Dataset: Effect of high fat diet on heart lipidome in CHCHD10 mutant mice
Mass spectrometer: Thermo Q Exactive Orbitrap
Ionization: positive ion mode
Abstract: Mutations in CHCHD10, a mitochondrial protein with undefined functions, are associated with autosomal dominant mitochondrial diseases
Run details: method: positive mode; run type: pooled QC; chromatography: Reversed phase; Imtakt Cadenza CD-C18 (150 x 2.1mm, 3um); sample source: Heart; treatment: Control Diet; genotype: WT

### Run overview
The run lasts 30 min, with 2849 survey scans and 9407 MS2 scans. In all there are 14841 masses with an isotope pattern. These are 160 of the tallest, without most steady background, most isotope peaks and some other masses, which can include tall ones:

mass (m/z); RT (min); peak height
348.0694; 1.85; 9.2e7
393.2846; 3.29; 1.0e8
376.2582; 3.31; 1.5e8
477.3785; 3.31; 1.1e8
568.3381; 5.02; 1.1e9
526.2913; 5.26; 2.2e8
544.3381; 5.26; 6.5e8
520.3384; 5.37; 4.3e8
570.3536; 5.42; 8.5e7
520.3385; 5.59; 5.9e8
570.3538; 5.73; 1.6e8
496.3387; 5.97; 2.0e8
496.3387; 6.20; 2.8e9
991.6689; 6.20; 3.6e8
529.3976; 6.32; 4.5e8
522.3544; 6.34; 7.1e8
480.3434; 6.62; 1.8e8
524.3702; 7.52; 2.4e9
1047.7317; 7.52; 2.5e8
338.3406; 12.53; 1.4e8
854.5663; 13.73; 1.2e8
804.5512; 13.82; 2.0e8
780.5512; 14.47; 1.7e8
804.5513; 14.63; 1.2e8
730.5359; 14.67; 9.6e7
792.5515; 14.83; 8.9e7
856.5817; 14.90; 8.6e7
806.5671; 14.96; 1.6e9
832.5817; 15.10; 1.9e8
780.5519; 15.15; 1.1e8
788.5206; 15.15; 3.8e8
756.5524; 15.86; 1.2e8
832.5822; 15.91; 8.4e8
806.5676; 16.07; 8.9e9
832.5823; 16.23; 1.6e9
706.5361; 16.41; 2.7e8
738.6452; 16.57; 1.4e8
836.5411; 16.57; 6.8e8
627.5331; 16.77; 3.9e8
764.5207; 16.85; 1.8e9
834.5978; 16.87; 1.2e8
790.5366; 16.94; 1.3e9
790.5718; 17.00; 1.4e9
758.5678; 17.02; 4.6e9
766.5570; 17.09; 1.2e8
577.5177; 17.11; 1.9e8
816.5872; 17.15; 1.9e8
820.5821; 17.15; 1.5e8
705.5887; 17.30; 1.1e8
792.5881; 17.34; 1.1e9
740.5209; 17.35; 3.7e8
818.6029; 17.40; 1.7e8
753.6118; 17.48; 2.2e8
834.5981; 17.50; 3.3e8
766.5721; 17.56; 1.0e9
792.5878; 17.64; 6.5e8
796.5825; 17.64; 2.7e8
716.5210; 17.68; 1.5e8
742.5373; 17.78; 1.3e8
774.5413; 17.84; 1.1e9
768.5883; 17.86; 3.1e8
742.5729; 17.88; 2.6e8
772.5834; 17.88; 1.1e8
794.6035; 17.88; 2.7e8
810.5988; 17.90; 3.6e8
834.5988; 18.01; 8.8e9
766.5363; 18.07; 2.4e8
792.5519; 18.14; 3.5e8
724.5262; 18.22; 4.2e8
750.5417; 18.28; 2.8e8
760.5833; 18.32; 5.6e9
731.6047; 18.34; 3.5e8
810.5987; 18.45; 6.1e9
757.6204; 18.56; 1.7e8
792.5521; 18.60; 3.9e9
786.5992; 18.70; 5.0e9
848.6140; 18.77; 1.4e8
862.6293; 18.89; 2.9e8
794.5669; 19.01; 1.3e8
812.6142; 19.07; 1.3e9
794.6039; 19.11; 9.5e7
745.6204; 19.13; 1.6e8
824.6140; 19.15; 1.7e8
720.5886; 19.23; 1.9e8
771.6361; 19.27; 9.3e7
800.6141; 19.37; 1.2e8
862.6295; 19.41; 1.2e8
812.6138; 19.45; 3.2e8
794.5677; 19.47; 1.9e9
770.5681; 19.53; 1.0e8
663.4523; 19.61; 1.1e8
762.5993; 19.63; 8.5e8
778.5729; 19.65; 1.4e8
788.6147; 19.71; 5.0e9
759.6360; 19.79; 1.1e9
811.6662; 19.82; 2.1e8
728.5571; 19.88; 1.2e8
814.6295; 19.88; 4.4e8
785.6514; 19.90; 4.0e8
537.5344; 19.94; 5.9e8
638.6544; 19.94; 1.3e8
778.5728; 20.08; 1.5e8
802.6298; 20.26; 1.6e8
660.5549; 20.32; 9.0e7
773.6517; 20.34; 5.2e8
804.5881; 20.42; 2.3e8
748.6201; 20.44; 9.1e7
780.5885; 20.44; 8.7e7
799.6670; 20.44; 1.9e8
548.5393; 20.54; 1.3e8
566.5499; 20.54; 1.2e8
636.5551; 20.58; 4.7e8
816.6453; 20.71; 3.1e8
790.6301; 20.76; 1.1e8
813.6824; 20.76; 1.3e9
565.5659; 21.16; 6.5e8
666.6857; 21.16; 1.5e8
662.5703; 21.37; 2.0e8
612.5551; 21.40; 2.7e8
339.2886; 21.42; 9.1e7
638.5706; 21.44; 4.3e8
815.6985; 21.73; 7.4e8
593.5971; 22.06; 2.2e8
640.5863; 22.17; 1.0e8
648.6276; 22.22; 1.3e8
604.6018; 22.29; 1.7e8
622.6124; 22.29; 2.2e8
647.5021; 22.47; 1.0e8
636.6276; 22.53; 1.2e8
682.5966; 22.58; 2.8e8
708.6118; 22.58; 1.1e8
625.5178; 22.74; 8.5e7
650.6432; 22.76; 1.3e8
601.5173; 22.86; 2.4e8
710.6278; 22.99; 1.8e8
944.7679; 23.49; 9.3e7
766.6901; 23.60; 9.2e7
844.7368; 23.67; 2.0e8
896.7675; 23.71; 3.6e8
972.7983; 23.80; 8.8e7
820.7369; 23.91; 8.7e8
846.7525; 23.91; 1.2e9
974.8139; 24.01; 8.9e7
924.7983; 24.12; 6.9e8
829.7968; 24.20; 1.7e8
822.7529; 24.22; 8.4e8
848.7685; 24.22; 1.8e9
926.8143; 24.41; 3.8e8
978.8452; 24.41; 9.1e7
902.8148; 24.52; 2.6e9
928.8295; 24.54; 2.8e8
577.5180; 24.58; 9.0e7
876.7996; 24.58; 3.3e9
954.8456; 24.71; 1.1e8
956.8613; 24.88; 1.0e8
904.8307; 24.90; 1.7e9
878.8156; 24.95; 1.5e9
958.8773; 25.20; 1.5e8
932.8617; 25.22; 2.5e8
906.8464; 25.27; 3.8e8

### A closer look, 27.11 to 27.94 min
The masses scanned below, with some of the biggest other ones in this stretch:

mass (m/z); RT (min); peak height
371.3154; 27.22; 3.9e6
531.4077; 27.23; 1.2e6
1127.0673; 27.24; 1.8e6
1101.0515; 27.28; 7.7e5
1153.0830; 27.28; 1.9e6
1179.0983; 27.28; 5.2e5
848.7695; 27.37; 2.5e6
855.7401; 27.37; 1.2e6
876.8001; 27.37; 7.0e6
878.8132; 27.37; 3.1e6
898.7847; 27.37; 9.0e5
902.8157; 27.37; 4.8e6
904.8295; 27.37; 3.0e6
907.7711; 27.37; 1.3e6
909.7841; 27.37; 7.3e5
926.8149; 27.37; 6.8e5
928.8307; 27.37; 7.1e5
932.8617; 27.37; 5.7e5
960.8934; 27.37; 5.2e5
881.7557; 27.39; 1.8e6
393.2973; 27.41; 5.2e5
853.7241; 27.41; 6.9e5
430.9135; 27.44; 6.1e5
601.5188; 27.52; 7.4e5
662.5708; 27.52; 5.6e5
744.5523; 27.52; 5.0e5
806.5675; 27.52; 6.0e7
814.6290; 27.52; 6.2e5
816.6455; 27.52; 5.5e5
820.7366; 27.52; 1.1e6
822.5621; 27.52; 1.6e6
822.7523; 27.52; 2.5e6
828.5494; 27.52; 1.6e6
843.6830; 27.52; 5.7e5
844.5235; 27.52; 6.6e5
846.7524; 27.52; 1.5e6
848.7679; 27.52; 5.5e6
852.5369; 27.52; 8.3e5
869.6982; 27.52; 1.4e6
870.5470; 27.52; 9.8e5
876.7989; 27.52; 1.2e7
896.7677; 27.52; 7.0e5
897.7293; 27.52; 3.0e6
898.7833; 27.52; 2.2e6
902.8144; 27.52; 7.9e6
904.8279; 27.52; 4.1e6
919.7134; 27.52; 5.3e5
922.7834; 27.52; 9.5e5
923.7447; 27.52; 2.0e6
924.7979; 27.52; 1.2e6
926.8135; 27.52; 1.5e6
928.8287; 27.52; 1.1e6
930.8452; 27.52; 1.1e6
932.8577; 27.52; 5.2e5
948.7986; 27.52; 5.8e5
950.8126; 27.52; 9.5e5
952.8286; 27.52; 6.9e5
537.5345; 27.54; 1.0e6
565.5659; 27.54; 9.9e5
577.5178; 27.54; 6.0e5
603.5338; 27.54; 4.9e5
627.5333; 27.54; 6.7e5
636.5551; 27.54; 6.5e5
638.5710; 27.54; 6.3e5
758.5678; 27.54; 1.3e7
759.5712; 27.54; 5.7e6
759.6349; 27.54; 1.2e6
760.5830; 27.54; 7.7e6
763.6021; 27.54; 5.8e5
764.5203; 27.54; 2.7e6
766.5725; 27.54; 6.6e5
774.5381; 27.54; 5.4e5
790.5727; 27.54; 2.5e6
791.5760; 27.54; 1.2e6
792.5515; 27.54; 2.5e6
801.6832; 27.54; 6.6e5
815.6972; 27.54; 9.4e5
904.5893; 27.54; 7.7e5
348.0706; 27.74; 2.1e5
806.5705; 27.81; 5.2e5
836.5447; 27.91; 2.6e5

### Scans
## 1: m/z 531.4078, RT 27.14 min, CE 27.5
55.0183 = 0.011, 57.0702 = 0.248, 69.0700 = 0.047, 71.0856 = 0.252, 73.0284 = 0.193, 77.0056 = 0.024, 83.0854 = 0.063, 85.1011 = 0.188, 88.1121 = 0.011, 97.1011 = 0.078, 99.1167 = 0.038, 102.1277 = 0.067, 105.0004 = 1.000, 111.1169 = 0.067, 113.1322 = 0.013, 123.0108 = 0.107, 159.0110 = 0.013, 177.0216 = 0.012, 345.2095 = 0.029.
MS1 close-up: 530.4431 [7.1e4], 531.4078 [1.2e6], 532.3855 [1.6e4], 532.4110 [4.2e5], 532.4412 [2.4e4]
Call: Likely CCCCCCCCCCCCOC(=O)CCSCCC(=O)OCCCCCCC(O)CCCCC or a close isomer (C30H58O5S, [M+H]+). Likely class: Carboxylic acids and derivatives.
Fragment ions:
- 123.0108 C3H7O3S+
- 111.1169 C8H15+
- 105.0004 C3H5O2S+
- 97.1011 C7H13+
- 85.1011 C6H13+
- 83.0854 C6H11+
- 73.0284 C3H5O2+
- 71.0856 C5H11+
- 69.0700 C5H9+
- 57.0702 C4H9+

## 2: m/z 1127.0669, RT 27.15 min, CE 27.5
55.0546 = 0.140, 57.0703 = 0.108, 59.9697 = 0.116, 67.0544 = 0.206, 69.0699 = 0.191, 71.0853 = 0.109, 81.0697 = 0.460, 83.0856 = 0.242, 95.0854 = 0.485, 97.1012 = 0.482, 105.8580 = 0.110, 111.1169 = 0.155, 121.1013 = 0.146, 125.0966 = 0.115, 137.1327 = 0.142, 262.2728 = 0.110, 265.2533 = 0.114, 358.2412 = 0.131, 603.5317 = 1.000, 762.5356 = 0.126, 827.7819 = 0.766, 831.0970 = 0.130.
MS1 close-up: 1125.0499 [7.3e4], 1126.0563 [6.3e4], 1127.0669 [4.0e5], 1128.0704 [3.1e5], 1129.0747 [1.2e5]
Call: Ion formula probably C73H140NO6+.
Fragment ions:
- 827.7819 C55H103O4+
- 137.1327 C10H17+
- 125.0966 C8H13O+
- 121.1013 C9H13+
- 111.1169 C8H15+
- 97.1012 C7H13+
- 95.0854 C7H11+
- 83.0856 C6H11+
- 81.0697 C6H9+
- 71.0853 C5H11+
- 69.0699 C5H9+
- 67.0544 C5H7+
- 57.0703 C4H9+
- 55.0546 C4H7+

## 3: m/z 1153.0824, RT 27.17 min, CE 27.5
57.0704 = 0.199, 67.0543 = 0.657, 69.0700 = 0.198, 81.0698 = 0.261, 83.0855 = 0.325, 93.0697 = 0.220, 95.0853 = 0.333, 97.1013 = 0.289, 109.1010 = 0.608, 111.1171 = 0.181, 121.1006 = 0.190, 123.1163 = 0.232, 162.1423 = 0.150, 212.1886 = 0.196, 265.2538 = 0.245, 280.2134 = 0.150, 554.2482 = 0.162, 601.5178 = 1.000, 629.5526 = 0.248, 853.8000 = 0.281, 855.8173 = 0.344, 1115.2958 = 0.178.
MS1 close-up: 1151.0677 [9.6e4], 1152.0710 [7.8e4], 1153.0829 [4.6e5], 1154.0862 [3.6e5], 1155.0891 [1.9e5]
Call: Ion formula probably C75H142NO6+. This scan alone may not settle the call.
Fragment ions:
- 855.8173 C57H107O4+
- 853.8000 C57H105O4+
- 123.1163 C9H15+
- 121.1006 C9H13+
- 111.1171 C8H15+
- 109.1010 C8H13+
- 97.1013 C7H13+
- 95.0853 C7H11+
- 93.0697 C7H9+
- 83.0855 C6H11+
- 81.0698 C6H9+
- 69.0700 C5H9+
- 67.0543 C5H7+
- 57.0704 C4H9+

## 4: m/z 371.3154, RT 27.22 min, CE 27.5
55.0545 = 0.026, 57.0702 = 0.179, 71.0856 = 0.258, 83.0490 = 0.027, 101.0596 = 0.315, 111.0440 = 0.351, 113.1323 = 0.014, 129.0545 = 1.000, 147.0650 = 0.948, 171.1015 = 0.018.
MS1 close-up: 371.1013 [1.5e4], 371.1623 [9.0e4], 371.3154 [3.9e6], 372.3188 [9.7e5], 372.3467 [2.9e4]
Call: [M+H]+ of Di(2-ethylhexyl) adipate (C22H42O4); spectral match. CCCCC(CC)COC(=O)CCCCC(=O)OCC(CC)CCCC.
Fragment ions:
- 147.0650 C6H11O4+
- 129.0545 C6H9O3+
- 111.0440 C6H7O2+
- 101.0596 C5H9O2+
- 71.0856 C5H11+
- 57.0702 C4H9+ from *CCCC
- 55.0545 C4H7+

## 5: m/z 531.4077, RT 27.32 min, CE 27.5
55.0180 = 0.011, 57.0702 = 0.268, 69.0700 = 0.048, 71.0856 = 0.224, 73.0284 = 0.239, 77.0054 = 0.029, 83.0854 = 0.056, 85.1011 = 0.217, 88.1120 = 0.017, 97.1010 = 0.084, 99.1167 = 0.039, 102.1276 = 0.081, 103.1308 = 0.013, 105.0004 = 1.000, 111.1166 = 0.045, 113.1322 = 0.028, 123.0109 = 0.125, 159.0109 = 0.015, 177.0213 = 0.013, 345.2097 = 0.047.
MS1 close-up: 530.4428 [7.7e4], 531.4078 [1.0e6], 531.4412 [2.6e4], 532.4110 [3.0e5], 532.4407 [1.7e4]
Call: Likely CCCCCCCCCCCCOC(=O)CCSCCC(=O)OCCCCCCC(O)CCCCC or a close isomer (C30H58O5S, [M+H]+). Likely class: Carboxylic acids and derivatives.
Fragment ions:
- 345.2097 C18H33O4S+
- 123.0109 C3H7O3S+
- 111.1166 C8H15+
- 105.0004 C3H5O2S+
- 97.1010 C7H13+
- 85.1011 C6H13+
- 83.0854 C6H11+
- 73.0284 C3H5O2+
- 71.0856 C5H11+
- 69.0700 C5H9+
- 57.0702 C4H9+

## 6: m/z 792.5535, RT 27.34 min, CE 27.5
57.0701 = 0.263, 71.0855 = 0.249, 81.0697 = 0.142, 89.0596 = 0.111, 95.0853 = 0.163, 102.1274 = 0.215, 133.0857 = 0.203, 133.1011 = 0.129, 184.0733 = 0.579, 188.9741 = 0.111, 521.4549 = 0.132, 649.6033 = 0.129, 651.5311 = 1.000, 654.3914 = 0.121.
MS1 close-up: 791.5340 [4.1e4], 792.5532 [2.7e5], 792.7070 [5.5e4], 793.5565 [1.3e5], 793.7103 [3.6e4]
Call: Ion formula probably C45H79NO8P+. Likely class: Glycerophospholipids.
Fragment ions:
- 521.4549 C33H61O4+
- 133.1011 C10H13+
- 102.1274 C6H16N+
- 95.0853 C7H11+
- 81.0697 C6H9+
- 71.0855 C5H11+
- 57.0701 C4H9+

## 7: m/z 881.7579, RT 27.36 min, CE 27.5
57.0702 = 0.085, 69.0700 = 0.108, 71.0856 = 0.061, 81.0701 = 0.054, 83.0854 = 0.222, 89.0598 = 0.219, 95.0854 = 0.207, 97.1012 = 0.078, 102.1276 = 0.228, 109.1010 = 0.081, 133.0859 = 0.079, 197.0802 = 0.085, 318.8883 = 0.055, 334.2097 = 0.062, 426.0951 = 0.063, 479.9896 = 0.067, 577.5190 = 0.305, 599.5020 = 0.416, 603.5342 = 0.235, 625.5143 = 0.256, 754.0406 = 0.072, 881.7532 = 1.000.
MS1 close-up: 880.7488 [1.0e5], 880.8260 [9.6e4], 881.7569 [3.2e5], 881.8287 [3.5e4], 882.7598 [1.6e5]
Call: Ion formula probably C57H101O6+.
Fragment ions:
- 881.7532 precursor
- 603.5342 C39H71O4+
- 599.5020 C39H67O4+
- 577.5190 C37H69O4+
- 197.0802 C10H13O4+
- 109.1010 C8H13+
- 97.1012 C7H13+
- 95.0854 C7H11+
- 83.0854 C6H11+
- 81.0701 C6H9+
- 71.0856 C5H11+
- 69.0700 C5H9+
- 57.0702 C4H9+

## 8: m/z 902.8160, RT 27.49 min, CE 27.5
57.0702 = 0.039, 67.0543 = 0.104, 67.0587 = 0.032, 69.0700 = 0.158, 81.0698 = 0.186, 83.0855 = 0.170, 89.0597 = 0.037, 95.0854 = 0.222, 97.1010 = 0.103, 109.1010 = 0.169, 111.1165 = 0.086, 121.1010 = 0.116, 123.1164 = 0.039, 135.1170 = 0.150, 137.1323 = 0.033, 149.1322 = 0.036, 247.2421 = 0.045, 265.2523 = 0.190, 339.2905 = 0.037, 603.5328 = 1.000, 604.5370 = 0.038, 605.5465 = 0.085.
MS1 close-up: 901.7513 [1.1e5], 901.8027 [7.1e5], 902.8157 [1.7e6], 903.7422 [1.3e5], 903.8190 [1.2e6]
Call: Level 3: TG 54:3 | C57H104O6 | [M+NH4]+.
Fragment ions:
- 603.5328 C39H71O4+
- 265.2523 C18H33O+
- 247.2421 C18H31+
- 135.1170 C10H15+
- 121.1010 C9H13+
- 111.1165 C8H15+
- 109.1010 C8H13+
- 97.1010 C7H13+
- 95.0854 C7H11+
- 83.0855 C6H11+
- 81.0698 C6H9+
- 69.0700 C5H9+
- 67.0543 C5H7+

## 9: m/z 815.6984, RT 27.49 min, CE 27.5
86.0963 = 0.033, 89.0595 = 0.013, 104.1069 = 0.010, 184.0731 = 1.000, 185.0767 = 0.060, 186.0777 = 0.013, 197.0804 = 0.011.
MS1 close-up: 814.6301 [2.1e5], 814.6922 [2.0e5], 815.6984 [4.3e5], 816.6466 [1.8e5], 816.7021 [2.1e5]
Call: Level 3: SM 42:1;O2 | C47H95N2O6P | [M+H]+.

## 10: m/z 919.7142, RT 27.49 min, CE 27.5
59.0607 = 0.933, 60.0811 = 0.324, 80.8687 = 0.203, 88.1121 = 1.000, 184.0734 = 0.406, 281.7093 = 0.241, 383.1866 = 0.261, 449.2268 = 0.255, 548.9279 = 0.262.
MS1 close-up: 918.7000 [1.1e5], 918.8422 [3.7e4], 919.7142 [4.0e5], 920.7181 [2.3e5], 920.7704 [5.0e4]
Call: Fragments with one fitting formula: 88.1121 C5H14N+, 60.0811 C3H10N+, 59.0607 C2H7N2+.

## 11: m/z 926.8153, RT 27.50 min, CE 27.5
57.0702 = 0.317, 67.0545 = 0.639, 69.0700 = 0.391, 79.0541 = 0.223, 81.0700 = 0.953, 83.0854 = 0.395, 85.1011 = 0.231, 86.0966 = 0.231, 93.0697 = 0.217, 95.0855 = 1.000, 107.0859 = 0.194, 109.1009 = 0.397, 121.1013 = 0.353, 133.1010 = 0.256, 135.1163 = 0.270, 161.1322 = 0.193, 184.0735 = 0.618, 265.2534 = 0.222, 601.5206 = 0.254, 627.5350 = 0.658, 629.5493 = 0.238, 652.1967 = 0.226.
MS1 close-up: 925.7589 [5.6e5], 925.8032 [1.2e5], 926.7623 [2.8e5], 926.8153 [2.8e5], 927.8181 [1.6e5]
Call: Level 4: C59H108NO6+.
Fragment ions:
- 629.5493 C41H73O4+
- 627.5350 C41H71O4+
- 161.1322 C12H17+
- 135.1163 C10H15+
- 133.1010 C10H13+
- 121.1013 C9H13+
- 109.1009 C8H13+
- 107.0859 C8H11+
- 95.0855 C7H11+
- 93.0697 C7H9+
- 86.0966 C5H12N+
- 85.1011 C6H13+
- 83.0854 C6H11+
- 81.0700 C6H9+
- 79.0541 C6H7+
- 69.0700 C5H9+
- 67.0545 C5H7+
- 57.0702 C4H9+

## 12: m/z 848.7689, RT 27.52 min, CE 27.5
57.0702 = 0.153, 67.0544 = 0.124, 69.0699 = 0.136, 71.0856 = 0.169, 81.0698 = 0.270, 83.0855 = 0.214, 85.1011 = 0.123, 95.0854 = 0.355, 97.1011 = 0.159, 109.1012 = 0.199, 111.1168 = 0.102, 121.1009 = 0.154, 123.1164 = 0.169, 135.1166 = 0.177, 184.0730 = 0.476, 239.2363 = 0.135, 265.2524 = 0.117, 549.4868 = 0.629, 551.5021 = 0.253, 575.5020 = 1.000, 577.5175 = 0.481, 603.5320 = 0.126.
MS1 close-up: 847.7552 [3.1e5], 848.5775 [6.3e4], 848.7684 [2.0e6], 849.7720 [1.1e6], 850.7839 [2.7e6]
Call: Level 3: TG 50:2 | C53H98O6 | [M+NH4]+. Sum composition; the individual chains are not resolved.
Fragment ions:
- 603.5320 C39H71O4+
- 577.5175 C37H69O4+
- 575.5020 C37H67O4+
- 551.5021 C35H67O4+
- 549.4868 C35H65O4+
- 265.2524 C18H33O+
- 239.2363 C16H31O+
- 135.1166 C10H15+
- 123.1164 C9H15+
- 121.1009 C9H13+
- 111.1168 C8H15+
- 109.1012 C8H13+
- 97.1011 C7H13+
- 95.0854 C7H11+
- 85.1011 C6H13+
- 83.0855 C6H11+
- 81.0698 C6H9+
- 71.0856 C5H11+
- 69.0699 C5H9+
- 67.0544 C5H7+
- 57.0702 C4H9+

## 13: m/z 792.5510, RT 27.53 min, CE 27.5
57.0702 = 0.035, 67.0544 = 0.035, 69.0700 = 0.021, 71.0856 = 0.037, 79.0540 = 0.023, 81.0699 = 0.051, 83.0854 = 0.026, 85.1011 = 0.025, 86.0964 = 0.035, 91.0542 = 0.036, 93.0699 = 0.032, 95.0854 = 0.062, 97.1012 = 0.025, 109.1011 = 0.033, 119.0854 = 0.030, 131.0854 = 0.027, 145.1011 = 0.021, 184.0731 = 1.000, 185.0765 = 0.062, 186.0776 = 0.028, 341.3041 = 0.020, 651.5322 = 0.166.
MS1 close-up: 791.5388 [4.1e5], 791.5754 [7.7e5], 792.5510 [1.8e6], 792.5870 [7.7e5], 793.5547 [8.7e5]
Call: Ion formula probably C45H79NO8P+.
Fragment ions:
- 95.0854 C7H11+
- 81.0699 C6H9+

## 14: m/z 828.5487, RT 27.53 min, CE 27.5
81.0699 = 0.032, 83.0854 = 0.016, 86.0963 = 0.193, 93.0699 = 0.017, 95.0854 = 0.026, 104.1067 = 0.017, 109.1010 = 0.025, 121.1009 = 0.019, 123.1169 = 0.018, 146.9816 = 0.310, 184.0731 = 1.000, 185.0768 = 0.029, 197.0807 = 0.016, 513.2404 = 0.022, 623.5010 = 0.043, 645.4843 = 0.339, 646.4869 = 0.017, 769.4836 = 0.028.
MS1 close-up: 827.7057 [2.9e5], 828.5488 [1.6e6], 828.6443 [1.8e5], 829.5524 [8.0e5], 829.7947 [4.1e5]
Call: Ion formula probably C46H80NNaO8P+.
Fragment ions:
- 146.9816 C2H5NaO4P+
- 86.0963 C5H12N+

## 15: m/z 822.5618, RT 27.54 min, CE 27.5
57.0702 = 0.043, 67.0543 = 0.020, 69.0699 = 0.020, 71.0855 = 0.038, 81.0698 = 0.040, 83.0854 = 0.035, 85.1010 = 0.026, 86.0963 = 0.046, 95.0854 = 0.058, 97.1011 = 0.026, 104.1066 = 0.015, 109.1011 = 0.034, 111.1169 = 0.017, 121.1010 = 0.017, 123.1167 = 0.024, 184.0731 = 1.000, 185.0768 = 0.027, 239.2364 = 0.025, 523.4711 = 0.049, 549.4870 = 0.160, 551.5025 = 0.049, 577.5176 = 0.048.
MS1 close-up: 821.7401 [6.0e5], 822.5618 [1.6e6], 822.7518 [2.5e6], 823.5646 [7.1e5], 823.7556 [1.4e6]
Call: Likely the lipid PC 38:6;O (C46H80NO9P, [M+H]+). The spectrum may be mixed.
Fragment ions:
- 577.5176 C37H69O4+
- 551.5025 C35H67O4+
- 549.4870 C35H65O4+
- 523.4711 C33H63O4+
- 95.0854 C7H11+
- 86.0963 C5H12N+
- 81.0698 C6H9+
- 57.0702 C4H9+

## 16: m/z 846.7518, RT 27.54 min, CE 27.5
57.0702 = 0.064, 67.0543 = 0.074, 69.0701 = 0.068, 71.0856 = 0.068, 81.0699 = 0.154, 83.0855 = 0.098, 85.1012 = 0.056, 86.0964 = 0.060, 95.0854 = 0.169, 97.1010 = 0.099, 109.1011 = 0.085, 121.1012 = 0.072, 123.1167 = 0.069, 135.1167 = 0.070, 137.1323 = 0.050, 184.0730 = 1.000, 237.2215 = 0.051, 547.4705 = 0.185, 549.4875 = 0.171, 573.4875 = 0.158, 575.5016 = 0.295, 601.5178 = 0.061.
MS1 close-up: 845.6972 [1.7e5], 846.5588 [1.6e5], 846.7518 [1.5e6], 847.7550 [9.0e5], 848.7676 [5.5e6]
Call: Level 3: TG 50:3 | C53H96O6 | [M+NH4]+.
Fragment ions:
- 601.5178 C39H69O4+
- 575.5016 C37H67O4+
- 573.4875 C37H65O4+
- 549.4875 C35H65O4+
- 547.4705 C35H63O4+
- 237.2215 C16H29O+
- 137.1323 C10H17+
- 135.1167 C10H15+
- 123.1167 C9H15+
- 121.1012 C9H13+
- 109.1011 C8H13+
- 97.1010 C7H13+
- 95.0854 C7H11+
- 85.1012 C6H13+
- 83.0855 C6H11+
- 81.0699 C6H9+
- 71.0856 C5H11+
- 69.0701 C5H9+
- 67.0543 C5H7+
- 57.0702 C4H9+

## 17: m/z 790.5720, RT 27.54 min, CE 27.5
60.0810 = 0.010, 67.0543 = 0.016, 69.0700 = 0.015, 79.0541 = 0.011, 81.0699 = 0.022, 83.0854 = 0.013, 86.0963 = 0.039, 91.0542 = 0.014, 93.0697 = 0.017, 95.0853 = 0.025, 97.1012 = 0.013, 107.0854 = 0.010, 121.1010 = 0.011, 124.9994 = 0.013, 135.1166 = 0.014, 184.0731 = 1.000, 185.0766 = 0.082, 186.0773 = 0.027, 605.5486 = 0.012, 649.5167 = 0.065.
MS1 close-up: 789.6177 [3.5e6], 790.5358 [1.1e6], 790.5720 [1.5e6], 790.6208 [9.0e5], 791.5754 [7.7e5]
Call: [M+H]+ of PC O-38:7, C46H80NO7P.

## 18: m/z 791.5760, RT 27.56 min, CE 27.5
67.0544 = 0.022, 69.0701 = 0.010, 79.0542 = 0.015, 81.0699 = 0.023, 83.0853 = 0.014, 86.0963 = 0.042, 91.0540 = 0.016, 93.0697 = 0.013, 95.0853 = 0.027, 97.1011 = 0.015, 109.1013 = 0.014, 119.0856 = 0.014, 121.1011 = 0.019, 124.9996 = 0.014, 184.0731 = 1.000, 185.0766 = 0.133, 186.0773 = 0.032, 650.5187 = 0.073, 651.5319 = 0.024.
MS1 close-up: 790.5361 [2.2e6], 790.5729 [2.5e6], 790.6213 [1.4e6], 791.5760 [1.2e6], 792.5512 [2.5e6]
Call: Likely the lipid PC O-38:7 (C46H80NO7P, [M+H]+). The selected precursor is its M+1 isotope peak.

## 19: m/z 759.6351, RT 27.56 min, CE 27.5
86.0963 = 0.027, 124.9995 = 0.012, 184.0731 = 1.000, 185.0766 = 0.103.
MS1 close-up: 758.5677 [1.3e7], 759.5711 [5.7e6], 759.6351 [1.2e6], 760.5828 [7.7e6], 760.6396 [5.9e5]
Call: [M+H]+ of SM 38:1;O2, C43H87N2O6P.

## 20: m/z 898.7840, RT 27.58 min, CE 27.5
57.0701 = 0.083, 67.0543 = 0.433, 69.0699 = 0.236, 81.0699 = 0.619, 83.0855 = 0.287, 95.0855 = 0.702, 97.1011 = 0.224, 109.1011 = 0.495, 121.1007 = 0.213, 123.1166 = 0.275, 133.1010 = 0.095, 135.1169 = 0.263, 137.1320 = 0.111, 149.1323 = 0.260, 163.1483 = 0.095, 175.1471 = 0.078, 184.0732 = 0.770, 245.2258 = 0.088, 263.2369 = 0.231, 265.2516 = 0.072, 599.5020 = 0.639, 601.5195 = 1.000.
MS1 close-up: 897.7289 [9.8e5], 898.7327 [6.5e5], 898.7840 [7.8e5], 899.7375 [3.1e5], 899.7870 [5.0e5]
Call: triacylglycerol; TG 54:5; C57H100O6; [M+NH4]+. Only the total of carbons and double bonds is known.
Fragment ions:
- 601.5195 C39H69O4+
- 599.5020 C39H67O4+
- 265.2516 C18H33O+
- 263.2369 C18H31O+
- 245.2258 C18H29+
- 175.1471 C13H19+
- 163.1483 C12H19+
- 149.1323 C11H17+
- 137.1320 C10H17+
- 135.1169 C10H15+
- 133.1010 C10H13+
- 123.1166 C9H15+
- 121.1007 C9H13+
- 109.1011 C8H13+
- 97.1011 C7H13+
- 95.0855 C7H11+
- 83.0855 C6H11+
- 81.0699 C6H9+
- 69.0699 C5H9+
- 67.0543 C5H7+
- 57.0701 C4H9+

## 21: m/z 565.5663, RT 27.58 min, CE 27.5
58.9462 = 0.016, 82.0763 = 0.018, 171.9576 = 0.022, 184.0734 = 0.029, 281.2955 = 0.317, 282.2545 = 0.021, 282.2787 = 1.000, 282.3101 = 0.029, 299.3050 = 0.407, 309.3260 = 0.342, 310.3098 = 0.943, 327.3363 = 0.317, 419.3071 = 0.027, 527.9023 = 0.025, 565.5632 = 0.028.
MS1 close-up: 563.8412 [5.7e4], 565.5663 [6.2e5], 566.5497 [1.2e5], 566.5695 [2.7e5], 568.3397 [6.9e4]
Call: Likely N-[2-(hexadecanoylamino)ethyl]octadecanamide, CCCCCCCCCCCCCCCCCC(=O)NCCNC(=O)CCCCCCCCCCCCCCC or a close isomer (C36H72N2O2, [M+H]+). Likely class: Fatty Acyls.
Fragment ions:
- 565.5632 precursor
- 327.3363 C20H43N2O+
- 310.3098 C20H40NO+
- 309.3260 C20H41N2+
- 299.3050 C18H39N2O+
- 282.2787 C18H36NO+
- 281.2955 C18H37N2+

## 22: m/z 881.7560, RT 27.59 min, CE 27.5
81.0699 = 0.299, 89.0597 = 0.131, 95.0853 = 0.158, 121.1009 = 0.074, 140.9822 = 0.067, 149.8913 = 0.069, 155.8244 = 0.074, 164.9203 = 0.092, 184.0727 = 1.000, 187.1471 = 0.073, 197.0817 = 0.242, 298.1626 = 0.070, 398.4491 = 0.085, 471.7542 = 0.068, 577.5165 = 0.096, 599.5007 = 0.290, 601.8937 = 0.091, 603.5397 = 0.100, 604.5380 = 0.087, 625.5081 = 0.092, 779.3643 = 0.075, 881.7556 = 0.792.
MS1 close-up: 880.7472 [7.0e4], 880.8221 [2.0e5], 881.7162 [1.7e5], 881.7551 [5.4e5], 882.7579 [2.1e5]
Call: Fragments with one fitting formula: 121.1009 C9H13+, 95.0853 C7H11+, 89.0597 C4H9O2+, 81.0699 C6H9+.

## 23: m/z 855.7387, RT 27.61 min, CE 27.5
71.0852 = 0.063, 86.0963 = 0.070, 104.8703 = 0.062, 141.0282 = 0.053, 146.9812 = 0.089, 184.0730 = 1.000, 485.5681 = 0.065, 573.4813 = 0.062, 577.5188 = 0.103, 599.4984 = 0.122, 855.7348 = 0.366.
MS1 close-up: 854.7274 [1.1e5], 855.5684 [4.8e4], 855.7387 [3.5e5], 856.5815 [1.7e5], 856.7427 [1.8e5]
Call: Fragments with one fitting formula: 86.0963 C5H12N+, 71.0852 C5H11+.

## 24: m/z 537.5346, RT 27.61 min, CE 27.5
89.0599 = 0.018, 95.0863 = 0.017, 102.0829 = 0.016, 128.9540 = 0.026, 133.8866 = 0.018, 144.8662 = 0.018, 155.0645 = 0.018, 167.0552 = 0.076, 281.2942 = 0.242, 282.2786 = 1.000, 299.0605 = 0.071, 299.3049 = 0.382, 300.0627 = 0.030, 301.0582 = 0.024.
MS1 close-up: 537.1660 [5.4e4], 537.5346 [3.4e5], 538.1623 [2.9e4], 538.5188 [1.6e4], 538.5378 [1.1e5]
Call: Likely N-[2-(hexadecanoylamino)ethyl]hexadecanamide, CCCCCCCCCCCCCCCC(=O)NCCNC(=O)CCCCCCCCCCCCCCC or a close isomer (C34H68N2O2, [M+H]+). Likely class: Fatty Acyls.
Fragment ions:
- 299.3049 C18H39N2O+
- 282.2786 C18H36NO+
- 281.2942 C18H37N2+

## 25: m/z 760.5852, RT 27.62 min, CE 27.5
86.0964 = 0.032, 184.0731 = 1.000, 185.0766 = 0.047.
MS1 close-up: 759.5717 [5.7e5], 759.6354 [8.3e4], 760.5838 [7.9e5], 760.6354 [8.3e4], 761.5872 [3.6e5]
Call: Likely the lipid PC 34:1 (C42H82NO8P, [M+H]+).

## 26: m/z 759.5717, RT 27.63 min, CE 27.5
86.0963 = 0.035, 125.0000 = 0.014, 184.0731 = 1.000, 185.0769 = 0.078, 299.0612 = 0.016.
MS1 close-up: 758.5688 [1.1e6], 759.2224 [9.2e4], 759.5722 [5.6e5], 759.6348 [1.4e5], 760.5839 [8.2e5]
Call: Likely the lipid PC 34:2 (C42H80NO8P, [M+H]+). The selected precursor is its M+1 isotope peak.

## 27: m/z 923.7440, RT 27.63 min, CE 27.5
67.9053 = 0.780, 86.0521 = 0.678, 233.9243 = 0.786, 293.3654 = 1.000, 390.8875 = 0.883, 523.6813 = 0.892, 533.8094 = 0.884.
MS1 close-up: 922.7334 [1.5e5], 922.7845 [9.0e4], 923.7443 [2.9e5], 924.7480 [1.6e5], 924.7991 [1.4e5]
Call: Appears at about the same time as scan 8, and the two masses fit one molecule, C57H104O6, as [M+NH4]+ there and [M+K]+ here. So this ion is probably C57H104KO6+.

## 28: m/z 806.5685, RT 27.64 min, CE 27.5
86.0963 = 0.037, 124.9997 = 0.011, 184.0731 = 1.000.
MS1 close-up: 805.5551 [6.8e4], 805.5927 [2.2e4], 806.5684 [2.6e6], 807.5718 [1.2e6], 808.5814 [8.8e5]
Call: Appears at about the same time as scan 14, and the two masses fit one molecule, C46H80NO8P, as [M+Na]+ there and [M+H]+ here. [M+H]+ of PC 38:6, C46H80NO8P.

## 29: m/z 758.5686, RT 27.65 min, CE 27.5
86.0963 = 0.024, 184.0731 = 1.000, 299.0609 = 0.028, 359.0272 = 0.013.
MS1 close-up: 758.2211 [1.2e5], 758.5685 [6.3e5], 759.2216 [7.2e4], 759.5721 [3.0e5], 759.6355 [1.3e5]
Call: [M+H]+ of PC 34:2, C42H80NO8P.

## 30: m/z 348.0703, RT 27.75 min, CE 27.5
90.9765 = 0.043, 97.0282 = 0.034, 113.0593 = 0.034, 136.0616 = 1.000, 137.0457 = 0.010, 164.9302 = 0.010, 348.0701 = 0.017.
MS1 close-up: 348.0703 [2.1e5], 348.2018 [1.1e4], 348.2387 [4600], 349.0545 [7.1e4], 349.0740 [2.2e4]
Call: [M+H]+ of C10H14N5O7P: 3'-AMP, Nc1ncnc2c1ncn2C1OC(CO)C(OP(=O)(O)O)C1O, or an isomer much like it. Likely class: Purine nucleotides.
Fragment ions:
- 348.0701 precursor
- 136.0616 C5H6N5+

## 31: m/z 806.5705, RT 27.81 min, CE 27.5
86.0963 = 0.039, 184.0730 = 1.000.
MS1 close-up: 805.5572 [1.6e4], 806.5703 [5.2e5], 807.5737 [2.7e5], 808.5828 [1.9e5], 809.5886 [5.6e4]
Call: Likely formula C46H80NO8P ([M+H]+, ion C46H81NO8P+). Likely class: Glycerophospholipids.

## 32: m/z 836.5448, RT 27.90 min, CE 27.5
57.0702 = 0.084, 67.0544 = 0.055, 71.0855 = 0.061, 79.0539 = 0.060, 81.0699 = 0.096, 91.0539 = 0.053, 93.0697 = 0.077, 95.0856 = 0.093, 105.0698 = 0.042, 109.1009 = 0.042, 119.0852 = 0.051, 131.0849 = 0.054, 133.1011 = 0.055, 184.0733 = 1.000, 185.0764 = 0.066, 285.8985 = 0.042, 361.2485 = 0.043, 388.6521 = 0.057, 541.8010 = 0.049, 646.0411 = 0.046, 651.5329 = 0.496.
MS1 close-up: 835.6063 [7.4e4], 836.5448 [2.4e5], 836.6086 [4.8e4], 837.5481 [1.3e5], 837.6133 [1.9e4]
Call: Fragments are those of a phosphatidylserine. Mass fits PS 40:6, C46H78NO10P, as [M+H]+.
Fragment ions:
- 361.2485 C19H38O4P+
- 133.1011 C10H13+
- 131.0849 C10H11+
- 119.0852 C9H11+
- 109.1009 C8H13+
- 105.0698 C8H9+
- 95.0856 C7H11+
- 93.0697 C7H9+
- 91.0539 C7H7+
- 81.0699 C6H9+
- 79.0539 C6H7+
- 71.0855 C5H11+
- 67.0544 C5H7+
- 57.0702 C4H9+

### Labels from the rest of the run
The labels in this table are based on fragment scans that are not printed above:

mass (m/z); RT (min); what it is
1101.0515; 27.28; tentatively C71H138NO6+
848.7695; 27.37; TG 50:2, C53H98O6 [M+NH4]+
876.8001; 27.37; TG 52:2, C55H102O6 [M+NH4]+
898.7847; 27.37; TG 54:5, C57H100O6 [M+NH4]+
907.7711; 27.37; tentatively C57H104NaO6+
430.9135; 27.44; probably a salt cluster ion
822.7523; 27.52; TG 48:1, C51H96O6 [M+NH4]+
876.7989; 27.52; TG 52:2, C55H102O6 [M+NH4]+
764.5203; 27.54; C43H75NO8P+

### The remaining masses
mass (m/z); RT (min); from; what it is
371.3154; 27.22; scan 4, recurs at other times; putatively Di(2-ethylhexyl) adipate, C22H42O4 [M+H]+, usually a lab contaminant (perhaps background, or a peak's tail)
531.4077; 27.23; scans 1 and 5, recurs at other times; likely CCCCCCCCCCCCOC(=O)CCSCCC(=O)OCCCCCCC(O)CCCCC or an isomer, C30H58O5S [M+H]+, usually a lab contaminant (perhaps background, or a peak's tail)
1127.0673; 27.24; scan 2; tentatively C73H140NO6+
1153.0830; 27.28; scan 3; tentatively C75H142NO6+
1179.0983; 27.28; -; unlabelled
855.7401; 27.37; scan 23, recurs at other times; unlabelled (perhaps background, or a peak's tail)
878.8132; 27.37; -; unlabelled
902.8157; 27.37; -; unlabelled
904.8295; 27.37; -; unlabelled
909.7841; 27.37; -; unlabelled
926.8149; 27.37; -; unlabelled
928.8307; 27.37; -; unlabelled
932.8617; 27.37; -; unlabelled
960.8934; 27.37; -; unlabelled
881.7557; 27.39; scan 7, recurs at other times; tentatively C57H101O6+ (perhaps background, or a peak's tail)
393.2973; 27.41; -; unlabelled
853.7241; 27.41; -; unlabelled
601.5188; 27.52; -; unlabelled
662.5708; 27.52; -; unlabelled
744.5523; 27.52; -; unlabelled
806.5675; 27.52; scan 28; PC 38:6, C46H80NO8P [M+H]+
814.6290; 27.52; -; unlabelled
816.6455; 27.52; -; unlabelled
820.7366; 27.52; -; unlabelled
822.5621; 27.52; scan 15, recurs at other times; likely PC 38:6;O, C46H80NO9P [M+H]+ (the spectrum may be mixed) (perhaps background, or a peak's tail)
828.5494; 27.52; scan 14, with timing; probably [M+Na]+ of the molecule that gives 806.5675 (PC 38:6)
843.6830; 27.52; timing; probably [M+K]+ of the molecule that gives 822.7523 (TG 48:1)
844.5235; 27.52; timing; probably [M+K]+ of the molecule that gives 806.5675 (PC 38:6)
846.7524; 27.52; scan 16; TG 50:3, C53H96O6 [M+NH4]+
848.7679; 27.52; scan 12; TG 50:2, C53H98O6 [M+NH4]+
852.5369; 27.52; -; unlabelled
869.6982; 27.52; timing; probably [M+K]+ of the molecule that gives 848.7679 (TG 50:2)
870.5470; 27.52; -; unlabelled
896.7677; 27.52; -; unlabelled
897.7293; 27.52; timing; probably [M+K]+ of the molecule that gives 876.7989 (TG 52:2)
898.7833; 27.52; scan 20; TG 54:5, C57H100O6 [M+NH4]+
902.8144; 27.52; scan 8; TG 54:3, C57H104O6 [M+NH4]+
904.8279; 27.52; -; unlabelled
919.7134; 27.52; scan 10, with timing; probably [M+K]+ of the molecule that gives 898.7833 (TG 54:5)
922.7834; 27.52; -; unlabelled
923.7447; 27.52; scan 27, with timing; probably [M+K]+ of the molecule that gives 902.8144 (TG 54:3)
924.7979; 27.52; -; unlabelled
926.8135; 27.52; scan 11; C59H108NO6+
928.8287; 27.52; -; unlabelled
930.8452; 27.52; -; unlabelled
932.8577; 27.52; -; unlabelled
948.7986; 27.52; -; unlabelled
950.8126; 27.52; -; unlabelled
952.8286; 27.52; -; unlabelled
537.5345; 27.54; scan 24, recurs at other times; likely N-[2-(hexadecanoylamino)ethyl]hexadecanamide or an isomer, C34H68N2O2 [M+H]+, usually a lab contaminant (perhaps background, or a peak's tail)
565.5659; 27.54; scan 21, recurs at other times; likely N-[2-(hexadecanoylamino)ethyl]octadecanamide or an isomer, C36H72N2O2 [M+H]+, usually a lab contaminant (perhaps background, or a peak's tail)
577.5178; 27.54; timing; probably an in-source fragment of the molecule that gives 848.7679 (TG 50:2)
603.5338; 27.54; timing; probably an in-source fragment of the molecule that gives 902.8144 (TG 54:3)
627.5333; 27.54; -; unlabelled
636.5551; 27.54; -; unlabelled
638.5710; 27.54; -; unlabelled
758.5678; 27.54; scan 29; PC 34:2, C42H80NO8P [M+H]+
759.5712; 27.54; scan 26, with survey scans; probably an isotope peak of 758.5678
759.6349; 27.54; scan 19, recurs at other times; SM 38:1;O2, C43H87N2O6P [M+H]+ (perhaps background, or a peak's tail)
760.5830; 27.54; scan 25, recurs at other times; likely PC 34:1, C42H82NO8P [M+H]+ (perhaps background, or a peak's tail)
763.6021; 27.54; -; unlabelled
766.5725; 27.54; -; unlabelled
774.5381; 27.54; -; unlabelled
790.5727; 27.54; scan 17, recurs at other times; PC O-38:7, C46H80NO7P [M+H]+ (perhaps background, or a peak's tail)
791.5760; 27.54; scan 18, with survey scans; probably an isotope peak of 790.5727
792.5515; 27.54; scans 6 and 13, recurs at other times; tentatively C45H79NO8P+ (perhaps background, or a peak's tail)
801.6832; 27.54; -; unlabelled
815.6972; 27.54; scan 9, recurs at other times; SM 42:1;O2, C47H95N2O6P [M+H]+ (perhaps background, or a peak's tail)
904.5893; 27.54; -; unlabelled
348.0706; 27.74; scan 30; 3'-AMP or an isomer, C10H14N5O7P [M+H]+
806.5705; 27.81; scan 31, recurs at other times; probably C46H80NO8P [M+H]+ (perhaps background, or a peak's tail)
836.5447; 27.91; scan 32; PS 40:6, C46H78NO10P [M+H]+

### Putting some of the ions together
- At 27.52 min, 3 masses probably come from one molecule, PC 38:6 (C46H80NO8P): 806.5675 [M+H]+, 828.5494 [M+Na]+ and 844.5235 [M+K]+.
- At 27.52 min, 3 masses probably come from one molecule, TG 54:3 (C57H104O6): 902.8144 [M+NH4]+, 923.7447 [M+K]+ and 603.5338 fragment.
- At 27.52 min, 3 masses probably come from one molecule, TG 50:2 (C53H98O6): 848.7679 [M+NH4]+, 869.6982 [M+K]+ and 577.5178 fragment.
- At 27.52 min, 2 masses probably come from one molecule, TG 54:5 (C57H100O6): 898.7833 [M+NH4]+ and 919.7134 [M+K]+.
- At 27.52 min, 2 masses probably come from one molecule, TG 52:2 (C55H102O6): 876.7989 [M+NH4]+ and 897.7293 [M+K]+.
- At 27.52 min, 2 masses probably come from one molecule, TG 48:1 (C51H96O6): 822.7523 [M+NH4]+ and 843.6830 [M+K]+.